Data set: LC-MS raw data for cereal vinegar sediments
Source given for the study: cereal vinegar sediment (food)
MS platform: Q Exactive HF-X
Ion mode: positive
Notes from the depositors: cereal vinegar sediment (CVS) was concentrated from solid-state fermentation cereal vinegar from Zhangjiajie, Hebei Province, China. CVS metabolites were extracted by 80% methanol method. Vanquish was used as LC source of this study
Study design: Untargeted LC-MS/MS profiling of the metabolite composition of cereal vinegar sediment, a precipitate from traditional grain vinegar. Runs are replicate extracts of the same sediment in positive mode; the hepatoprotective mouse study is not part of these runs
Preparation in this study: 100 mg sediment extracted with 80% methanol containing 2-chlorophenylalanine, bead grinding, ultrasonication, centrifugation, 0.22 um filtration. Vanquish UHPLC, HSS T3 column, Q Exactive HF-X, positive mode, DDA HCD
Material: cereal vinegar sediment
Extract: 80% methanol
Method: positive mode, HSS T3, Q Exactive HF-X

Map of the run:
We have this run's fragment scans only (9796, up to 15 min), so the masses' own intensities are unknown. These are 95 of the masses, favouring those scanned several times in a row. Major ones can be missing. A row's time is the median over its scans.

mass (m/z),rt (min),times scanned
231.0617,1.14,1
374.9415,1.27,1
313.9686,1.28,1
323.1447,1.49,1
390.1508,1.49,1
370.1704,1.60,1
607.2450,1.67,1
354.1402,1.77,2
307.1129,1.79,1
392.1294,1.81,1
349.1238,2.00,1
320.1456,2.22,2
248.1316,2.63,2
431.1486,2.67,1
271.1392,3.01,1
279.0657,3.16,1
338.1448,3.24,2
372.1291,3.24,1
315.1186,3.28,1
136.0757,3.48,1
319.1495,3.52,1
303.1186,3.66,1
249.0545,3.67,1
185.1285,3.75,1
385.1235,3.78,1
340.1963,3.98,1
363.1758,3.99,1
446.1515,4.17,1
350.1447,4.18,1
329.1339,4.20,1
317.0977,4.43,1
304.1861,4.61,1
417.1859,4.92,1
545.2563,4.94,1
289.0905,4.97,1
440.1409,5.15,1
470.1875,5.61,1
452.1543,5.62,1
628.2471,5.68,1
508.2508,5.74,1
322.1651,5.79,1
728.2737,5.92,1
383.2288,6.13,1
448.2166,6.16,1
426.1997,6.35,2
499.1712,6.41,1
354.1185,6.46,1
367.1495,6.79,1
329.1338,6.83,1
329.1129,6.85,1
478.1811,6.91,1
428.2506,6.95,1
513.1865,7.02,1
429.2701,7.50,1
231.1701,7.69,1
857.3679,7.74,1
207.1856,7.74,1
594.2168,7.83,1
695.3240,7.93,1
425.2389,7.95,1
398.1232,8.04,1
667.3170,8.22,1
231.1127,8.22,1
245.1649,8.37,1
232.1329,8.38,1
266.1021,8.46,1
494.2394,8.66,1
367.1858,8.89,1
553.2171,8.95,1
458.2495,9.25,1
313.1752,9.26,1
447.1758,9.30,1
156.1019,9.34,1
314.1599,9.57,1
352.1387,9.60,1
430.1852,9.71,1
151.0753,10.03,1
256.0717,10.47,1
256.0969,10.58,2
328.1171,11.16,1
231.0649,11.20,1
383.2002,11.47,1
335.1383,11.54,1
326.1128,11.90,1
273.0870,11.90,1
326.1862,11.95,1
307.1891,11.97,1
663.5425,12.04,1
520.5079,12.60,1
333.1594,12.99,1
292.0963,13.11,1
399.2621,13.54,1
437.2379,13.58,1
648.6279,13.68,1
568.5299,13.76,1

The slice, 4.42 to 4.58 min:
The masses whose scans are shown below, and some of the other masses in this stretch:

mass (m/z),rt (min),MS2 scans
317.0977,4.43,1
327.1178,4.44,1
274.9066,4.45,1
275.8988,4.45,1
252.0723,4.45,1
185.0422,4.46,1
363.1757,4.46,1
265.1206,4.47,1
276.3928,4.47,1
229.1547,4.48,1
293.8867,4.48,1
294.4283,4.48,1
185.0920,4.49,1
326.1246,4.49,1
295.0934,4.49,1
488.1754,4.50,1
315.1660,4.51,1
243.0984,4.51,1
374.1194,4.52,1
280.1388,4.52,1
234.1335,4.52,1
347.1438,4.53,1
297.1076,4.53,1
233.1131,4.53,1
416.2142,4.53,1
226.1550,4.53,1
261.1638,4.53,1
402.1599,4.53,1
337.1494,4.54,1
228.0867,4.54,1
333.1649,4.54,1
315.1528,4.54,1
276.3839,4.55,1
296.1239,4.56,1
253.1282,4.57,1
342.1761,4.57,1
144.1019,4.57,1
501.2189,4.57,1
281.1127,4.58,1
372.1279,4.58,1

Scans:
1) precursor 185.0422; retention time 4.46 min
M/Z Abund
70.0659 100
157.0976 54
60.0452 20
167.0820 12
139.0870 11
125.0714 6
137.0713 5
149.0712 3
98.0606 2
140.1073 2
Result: No formula scored well. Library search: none.

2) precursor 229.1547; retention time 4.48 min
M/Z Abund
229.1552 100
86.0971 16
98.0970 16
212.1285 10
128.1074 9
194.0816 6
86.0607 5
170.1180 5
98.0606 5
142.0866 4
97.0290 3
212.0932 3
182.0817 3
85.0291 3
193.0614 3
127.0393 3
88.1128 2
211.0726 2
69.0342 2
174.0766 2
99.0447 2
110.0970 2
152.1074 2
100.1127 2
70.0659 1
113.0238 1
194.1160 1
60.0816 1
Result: Best ion formula, uncertain: C11H21N2O3+.
Annotated peaks:
229.1552 = precursor
212.1285 = C11H18NO3+ (loss of NH3)
170.1180 = C9H16NO2+ (loss of C2H5NO)
152.1074 = C9H14NO+ (loss of C2H7NO2)
142.0866 = C7H12NO2+ (loss of C4H9NO)
128.1074 = C7H14NO+
127.0393 = C6H7O3+
113.0238 = C5H5O3+
110.0970 = C7H12N+
100.1127 = C6H14N+
99.0447 = C5H7O2+
98.0970 = C6H12N+
98.0606 = C5H8NO+
97.0290 = C5H5O2+
88.1128 = C5H14N+
86.0971 = C5H12N+
86.0607 = C4H8NO+
85.0291 = C4H5O2+
70.0659 = C4H8N+
69.0342 = C4H5O+
60.0816 = C3H10N+

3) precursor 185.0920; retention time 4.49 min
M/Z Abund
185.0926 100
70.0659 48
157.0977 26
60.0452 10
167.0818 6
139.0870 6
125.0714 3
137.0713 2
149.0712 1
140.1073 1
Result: Ion formula C8H13N2O3+; adduct and structure open.
Annotated peaks:
185.0926 = precursor
167.0818 = C8H11N2O2+ (loss of H2O)
157.0977 = C7H13N2O2+ (loss of CO)
139.0870 = C7H11N2O+ (loss of CH2O2)
137.0713 = C7H9N2O+ (loss of CH4O2)
125.0714 = C6H9N2O+ (loss of C2H4O2)
70.0659 = C4H8N+
60.0452 = C2H6NO+
Chance of each structure for C8H12N2O3 [M+H]+:
O=C1NC(CO)C(=O)N2CCCC12: 47%
not listed: 53%

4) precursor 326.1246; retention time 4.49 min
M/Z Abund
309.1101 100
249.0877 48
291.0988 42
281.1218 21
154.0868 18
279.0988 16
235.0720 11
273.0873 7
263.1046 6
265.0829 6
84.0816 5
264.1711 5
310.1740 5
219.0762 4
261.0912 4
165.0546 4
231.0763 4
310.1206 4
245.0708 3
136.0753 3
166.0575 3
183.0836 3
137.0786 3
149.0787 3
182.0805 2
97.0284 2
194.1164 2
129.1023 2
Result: Small ions: 154.0868 C8H12NO2+, 84.0816 C5H10N+. No formula scored well. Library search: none.

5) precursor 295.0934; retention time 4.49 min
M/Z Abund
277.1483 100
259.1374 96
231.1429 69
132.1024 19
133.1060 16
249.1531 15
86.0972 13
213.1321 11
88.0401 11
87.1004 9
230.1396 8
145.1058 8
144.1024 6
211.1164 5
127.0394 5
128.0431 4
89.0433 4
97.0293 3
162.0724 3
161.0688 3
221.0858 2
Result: Small ions: 88.0401 C3H6NO2+, 86.0972 C5H12N+. No formula scored well. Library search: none.

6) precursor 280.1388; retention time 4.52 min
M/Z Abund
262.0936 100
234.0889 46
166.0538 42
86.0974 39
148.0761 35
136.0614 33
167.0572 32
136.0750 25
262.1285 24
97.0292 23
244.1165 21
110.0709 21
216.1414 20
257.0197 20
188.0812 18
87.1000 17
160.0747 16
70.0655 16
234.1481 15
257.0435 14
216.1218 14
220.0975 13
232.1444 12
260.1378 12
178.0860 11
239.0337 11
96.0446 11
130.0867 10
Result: Best ion formula, uncertain: C11H22NO7+.

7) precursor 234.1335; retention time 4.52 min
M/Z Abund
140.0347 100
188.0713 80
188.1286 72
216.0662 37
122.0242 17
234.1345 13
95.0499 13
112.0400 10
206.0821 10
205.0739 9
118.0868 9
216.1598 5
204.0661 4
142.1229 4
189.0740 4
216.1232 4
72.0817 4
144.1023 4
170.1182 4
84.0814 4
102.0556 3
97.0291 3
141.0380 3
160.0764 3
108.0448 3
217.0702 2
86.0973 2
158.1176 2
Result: Ion formula C10H20NO5+; adduct and structure open. Much of the strong signal is not assigned to this ion.

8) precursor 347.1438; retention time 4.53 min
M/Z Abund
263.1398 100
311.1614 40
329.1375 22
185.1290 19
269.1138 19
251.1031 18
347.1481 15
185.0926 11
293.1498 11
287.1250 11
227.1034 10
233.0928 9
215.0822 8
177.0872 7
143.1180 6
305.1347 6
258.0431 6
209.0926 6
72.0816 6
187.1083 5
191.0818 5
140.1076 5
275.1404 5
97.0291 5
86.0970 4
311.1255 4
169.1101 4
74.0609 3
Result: Precursor loses C2H4O2 to 287.1250, C6H10O5 to 185.0926. Small ions: 140.1076 C8H14NO+, 97.0291 C5H5O2+, 72.0816 C4H10N+. No formula scored well. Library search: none.

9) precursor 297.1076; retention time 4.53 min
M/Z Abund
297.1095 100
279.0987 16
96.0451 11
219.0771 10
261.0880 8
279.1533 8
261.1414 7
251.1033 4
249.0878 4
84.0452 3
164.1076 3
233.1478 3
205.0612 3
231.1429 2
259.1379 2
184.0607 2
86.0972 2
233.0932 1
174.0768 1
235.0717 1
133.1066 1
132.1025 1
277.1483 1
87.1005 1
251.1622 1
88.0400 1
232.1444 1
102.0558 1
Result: C13H17N2O6+ fits the precursor's mass; [M+H]+ of C13H16N2O6. Structure not assigned.
Annotated peaks:
297.1095 = precursor
279.0987 = C13H15N2O5+ (loss of H2O)
261.0880 = C13H13N2O4+ (loss of 2 H2O)
251.1033 = C12H15N2O4+ (loss of CH2O2)
249.0878 = C12H13N2O4+ (loss of CH4O2)
235.0717 = C11H11N2O4+ (loss of C2H6O2)
233.0932 = C12H13N2O3+ (loss of CH2O2 + H2O)
219.0771 = C11H11N2O3+ (loss of C2H6O3)
205.0612 = C10H9N2O3+ (loss of C3H8O3)
184.0607 = C8H10NO4+
174.0768 = C7H12NO4+
164.1076 = C10H14NO+
102.0558 = C4H8NO2+
96.0451 = C5H6NO+
88.0400 = C3H6NO2+
86.0972 = C5H12N+
84.0452 = C4H6NO+

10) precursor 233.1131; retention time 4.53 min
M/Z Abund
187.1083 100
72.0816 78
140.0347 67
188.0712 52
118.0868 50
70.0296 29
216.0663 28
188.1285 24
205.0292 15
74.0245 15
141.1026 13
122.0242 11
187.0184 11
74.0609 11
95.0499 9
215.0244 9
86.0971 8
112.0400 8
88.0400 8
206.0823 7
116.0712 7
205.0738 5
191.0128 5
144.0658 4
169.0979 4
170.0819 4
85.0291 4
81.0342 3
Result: Likely formula C9H16N2O5 ([M+H]+, ion C9H17N2O5+).
Annotated peaks:
187.1083 = C8H15N2O3+ (loss of CH2O2)
169.0979 = C8H13N2O2+ (loss of CH2O2 + H2O)
144.0658 = C6H10NO3+ (loss of C3H7NO2)
141.1026 = C7H13N2O+ (loss of C2H4O4)
140.0347 = C6H6NO3+
122.0242 = C6H4NO2+
118.0868 = C5H12NO2+
116.0712 = C5H10NO2+
112.0400 = C5H6NO2+
95.0499 = C6H7O+
88.0400 = C3H6NO2+
86.0971 = C5H12N+
74.0609 = C3H8NO+
74.0245 = C2H4NO2+
72.0816 = C4H10N+
70.0296 = C3H4NO+

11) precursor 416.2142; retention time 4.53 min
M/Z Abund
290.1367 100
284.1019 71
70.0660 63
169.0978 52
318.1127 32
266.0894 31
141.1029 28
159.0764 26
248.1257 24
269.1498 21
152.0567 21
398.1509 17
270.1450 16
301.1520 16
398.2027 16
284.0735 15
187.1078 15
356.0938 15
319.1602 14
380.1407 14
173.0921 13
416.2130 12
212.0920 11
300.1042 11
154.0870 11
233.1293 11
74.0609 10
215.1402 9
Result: Likely formula C17H29N5O7 ([M+H]+, ion C17H30N5O7+). Likely class: Polypeptides.
Annotated peaks:
416.2130 = precursor
301.1520 = C12H21N4O5+
290.1367 = C11H20N3O6+
284.1019 = C12H16N2O6+•
270.1450 = C12H20N3O4+
248.1257 = C9H18N3O5+
233.1293 = C13H17N2O2+
215.1402 = C10H19N2O3+
212.0920 = C10H14NO4+
187.1078 = C8H15N2O3+
173.0921 = C7H13N2O3+
169.0978 = C8H13N2O2+
159.0764 = C6H11N2O3+
154.0870 = C8H12NO2+
141.1029 = C7H13N2O+
74.0609 = C3H8NO+
70.0660 = C4H8N+

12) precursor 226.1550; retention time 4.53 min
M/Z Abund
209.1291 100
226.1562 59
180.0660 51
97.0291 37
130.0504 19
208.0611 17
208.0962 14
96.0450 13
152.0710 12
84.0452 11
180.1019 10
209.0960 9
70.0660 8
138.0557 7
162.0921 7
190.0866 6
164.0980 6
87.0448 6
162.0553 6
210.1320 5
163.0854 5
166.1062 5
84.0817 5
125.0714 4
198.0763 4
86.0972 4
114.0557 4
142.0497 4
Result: Likely formula C11H19N3O2 ([M+H]+, ion C11H20N3O2+). Likely class: Carboxylic acids and derivatives. This scan alone may not settle the call.
Annotated peaks:
226.1562 = precursor
209.1291 = C11H17N2O2+ (loss of NH3)
180.1019 = C10H14NO2+ (loss of CH6N2)
162.0921 = C10H12NO+
152.0710 = C8H10NO2+ (loss of C3H10N2)
138.0557 = C7H8NO2+ (loss of C4H12N2)
125.0714 = C6H9N2O+
97.0291 = C5H5O2+
96.0450 = C5H6NO+
87.0448 = C4H7O2+
84.0817 = C5H10N+
84.0452 = C4H6NO+
70.0660 = C4H8N+
Chance of each structure for C11H19N3O2 [M+H]+:
NCCCCC1NC(=O)C2CCCN2C1=O: 36%
not listed: 64%

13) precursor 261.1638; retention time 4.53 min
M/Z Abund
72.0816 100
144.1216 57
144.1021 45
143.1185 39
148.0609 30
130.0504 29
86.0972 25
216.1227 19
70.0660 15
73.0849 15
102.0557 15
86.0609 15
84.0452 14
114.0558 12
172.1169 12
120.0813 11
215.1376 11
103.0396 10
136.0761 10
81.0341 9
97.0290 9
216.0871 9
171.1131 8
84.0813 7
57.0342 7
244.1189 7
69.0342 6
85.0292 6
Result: Small ions: 143.1185 C7H15N2O+, 114.0558 C5H8NO2+, 102.0557 C4H8NO2+, 86.0972 C5H12N+, 86.0609 C4H8NO+, 85.0292 C4H5O2+, 84.0813 C5H10N+, 84.0452 C4H6NO+, 72.0816 C4H10N+, 70.0660 C4H8N+, 69.0342 C4H5O+, 57.0342 C3H5O+. No formula scored well. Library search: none.

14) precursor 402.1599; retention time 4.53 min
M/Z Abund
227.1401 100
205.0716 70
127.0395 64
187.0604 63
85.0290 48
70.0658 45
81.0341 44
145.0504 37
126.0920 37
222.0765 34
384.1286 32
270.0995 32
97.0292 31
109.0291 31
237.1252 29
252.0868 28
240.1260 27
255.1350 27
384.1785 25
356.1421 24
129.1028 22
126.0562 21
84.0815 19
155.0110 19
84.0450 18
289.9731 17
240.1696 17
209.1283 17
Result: Best ion formula, uncertain: C14H28NO12+.
Annotated peaks:
270.0995 = C12H16NO6+
252.0868 = C12H14NO5+
222.0765 = C11H12NO4+
205.0716 = C8H13O6+
187.0604 = C8H11O5+
145.0504 = C6H9O4+
127.0395 = C6H7O3+
109.0291 = C6H5O2+
97.0292 = C5H5O2+
85.0290 = C4H5O2+
81.0341 = C5H5O+

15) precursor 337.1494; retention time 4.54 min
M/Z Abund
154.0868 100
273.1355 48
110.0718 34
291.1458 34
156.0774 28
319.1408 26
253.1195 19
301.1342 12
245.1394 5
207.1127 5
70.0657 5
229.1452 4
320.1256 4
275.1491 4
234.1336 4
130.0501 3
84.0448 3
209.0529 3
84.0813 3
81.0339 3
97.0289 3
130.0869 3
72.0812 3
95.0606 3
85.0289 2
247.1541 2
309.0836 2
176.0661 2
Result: Precursor loses H2O to 319.1408, CH2O2 to 291.1458, CH2O2 + H2O to 273.1355. Tentative formulas, best first: C15H21N4O5+, score 0.76. The first would be C15H20N4O5 as [M+H]+. If C15H21N4O5+: assigned product ions: 319.1408 C15H19N4O4+, 291.1458 C14H19N4O3+, 273.1355 C14H17N4O2+, 253.1195 C12H17N2O4+, 156.0774 C6H10N3O2+, 154.0868 C8H12NO2+, 110.0718 C5H8N3+, 70.0657 C4H8N+. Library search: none.

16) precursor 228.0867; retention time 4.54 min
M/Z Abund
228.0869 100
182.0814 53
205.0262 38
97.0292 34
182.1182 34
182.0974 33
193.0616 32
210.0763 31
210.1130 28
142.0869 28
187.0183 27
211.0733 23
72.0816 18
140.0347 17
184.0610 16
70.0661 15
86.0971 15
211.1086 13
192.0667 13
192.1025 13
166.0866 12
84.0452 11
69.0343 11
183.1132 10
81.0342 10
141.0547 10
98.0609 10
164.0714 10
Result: Best ion formula, uncertain: C10H14NO5+.
Annotated peaks:
228.0869 = precursor
210.0763 = C10H12NO4+ (loss of H2O)
192.0667 = C10H10NO3+ (loss of 2 H2O)
184.0610 = C8H10NO4+ (loss of C2H4O)
182.0814 = C9H12NO3+ (loss of CH2O2)
166.0866 = C9H12NO2+ (loss of CH2O3)
164.0714 = C9H10NO2+ (loss of CH2O2 + H2O)
142.0869 = C7H12NO2+ (loss of C3H2O3)
141.0547 = C7H9O3+ (loss of C3H5NO2)
140.0347 = C6H6NO3+ (loss of C4H8O2)
98.0609 = C5H8NO+
97.0292 = C5H5O2+
84.0452 = C4H6NO+
81.0342 = C5H5O+
72.0816 = C4H10N+
70.0661 = C4H8N+
69.0343 = C4H5O+

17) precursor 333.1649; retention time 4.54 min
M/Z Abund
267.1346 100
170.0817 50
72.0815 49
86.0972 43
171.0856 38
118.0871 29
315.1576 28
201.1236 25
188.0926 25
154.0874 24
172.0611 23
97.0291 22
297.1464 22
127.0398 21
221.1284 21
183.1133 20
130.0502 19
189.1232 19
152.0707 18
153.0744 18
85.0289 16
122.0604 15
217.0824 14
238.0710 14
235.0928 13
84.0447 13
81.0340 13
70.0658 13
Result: Best ion formula, uncertain: C14H25N2O7+. This ion alone may not settle the call.
Annotated peaks:
315.1576 = C14H23N2O6+ (loss of H2O)
297.1464 = C14H21N2O5+ (loss of 2 H2O)
267.1346 = C13H19N2O4+
235.0928 = C8H15N2O6+ (loss of C6H10O)
217.0824 = C8H13N2O5+
201.1236 = C9H17N2O3+
189.1232 = C8H17N2O3+
188.0926 = C8H14NO4+
183.1133 = C9H15N2O2+
172.0611 = C7H10NO4+
170.0817 = C8H12NO3+
154.0874 = C8H12NO2+
152.0707 = C8H10NO2+
130.0502 = C5H8NO3+
127.0398 = C6H7O3+
122.0604 = C7H8NO+
118.0871 = C5H12NO2+
97.0291 = C5H5O2+
86.0972 = C5H12N+
85.0289 = C4H5O2+
84.0447 = C4H6NO+
81.0340 = C5H5O+
72.0815 = C4H10N+
70.0658 = C4H8N+

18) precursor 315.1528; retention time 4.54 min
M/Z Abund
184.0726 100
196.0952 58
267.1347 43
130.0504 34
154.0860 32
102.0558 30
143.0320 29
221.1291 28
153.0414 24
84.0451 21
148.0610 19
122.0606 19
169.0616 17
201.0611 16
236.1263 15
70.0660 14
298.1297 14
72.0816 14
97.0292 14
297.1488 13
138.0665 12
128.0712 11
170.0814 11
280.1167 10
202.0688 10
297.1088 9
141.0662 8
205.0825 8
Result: Precursor loses H2O + NH3 to 280.1167. Small ions: 138.0665 C6H8N3O+, 130.0504 C5H8NO3+, 128.0712 C6H10NO2+, 122.0606 C7H8NO+, 102.0558 C4H8NO2+, 97.0292 C5H5O2+, 84.0451 C4H6NO+, 72.0816 C4H10N+, 70.0660 C4H8N+. No formula scored well. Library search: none.

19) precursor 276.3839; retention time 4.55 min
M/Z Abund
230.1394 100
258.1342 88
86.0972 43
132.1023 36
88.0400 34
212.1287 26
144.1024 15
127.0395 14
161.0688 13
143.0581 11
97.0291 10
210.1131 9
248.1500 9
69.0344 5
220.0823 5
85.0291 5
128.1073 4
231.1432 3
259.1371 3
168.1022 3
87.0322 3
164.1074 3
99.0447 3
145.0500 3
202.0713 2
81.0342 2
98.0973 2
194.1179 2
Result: Small ions: 69.0344 C4H5O+. No formula scored well. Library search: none.

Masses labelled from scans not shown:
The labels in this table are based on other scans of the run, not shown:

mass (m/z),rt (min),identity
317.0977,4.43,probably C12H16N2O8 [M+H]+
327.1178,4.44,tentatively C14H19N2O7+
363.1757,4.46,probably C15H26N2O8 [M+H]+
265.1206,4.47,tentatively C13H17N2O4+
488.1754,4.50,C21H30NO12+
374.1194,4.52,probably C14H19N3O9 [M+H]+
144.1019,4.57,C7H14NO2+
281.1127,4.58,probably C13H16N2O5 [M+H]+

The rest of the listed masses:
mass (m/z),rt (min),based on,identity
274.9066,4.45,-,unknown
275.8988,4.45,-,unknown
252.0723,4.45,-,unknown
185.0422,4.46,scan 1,unknown
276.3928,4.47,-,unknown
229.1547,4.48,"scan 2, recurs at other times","tentatively C11H21N2O3+ (perhaps background, or a peak's tail)"
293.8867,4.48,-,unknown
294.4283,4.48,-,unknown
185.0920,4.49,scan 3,C8H13N2O3+
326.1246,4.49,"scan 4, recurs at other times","unknown (perhaps background, or a peak's tail)"
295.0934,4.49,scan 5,unknown
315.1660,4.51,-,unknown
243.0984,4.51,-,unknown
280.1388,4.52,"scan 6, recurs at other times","tentatively C11H22NO7+ (perhaps background, or a peak's tail)"
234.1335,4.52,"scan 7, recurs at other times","probably C10H20NO5+ (the spectrum may be mixed) (perhaps background, or a peak's tail)"
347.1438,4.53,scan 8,unknown
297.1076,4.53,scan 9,probably C13H16N2O6 [M+H]+
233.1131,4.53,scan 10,probably C9H16N2O5 [M+H]+
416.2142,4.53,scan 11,probably C17H29N5O7 [M+H]+
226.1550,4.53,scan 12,probably C11H19N3O2 [M+H]+
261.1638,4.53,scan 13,unknown
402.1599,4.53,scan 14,tentatively C14H28NO12+
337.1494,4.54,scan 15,unknown
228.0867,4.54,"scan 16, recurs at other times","tentatively C10H14NO5+ (perhaps background, or a peak's tail)"
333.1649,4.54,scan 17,tentatively C14H25N2O7+
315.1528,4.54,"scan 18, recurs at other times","unknown (perhaps background, or a peak's tail)"
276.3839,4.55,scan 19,unknown
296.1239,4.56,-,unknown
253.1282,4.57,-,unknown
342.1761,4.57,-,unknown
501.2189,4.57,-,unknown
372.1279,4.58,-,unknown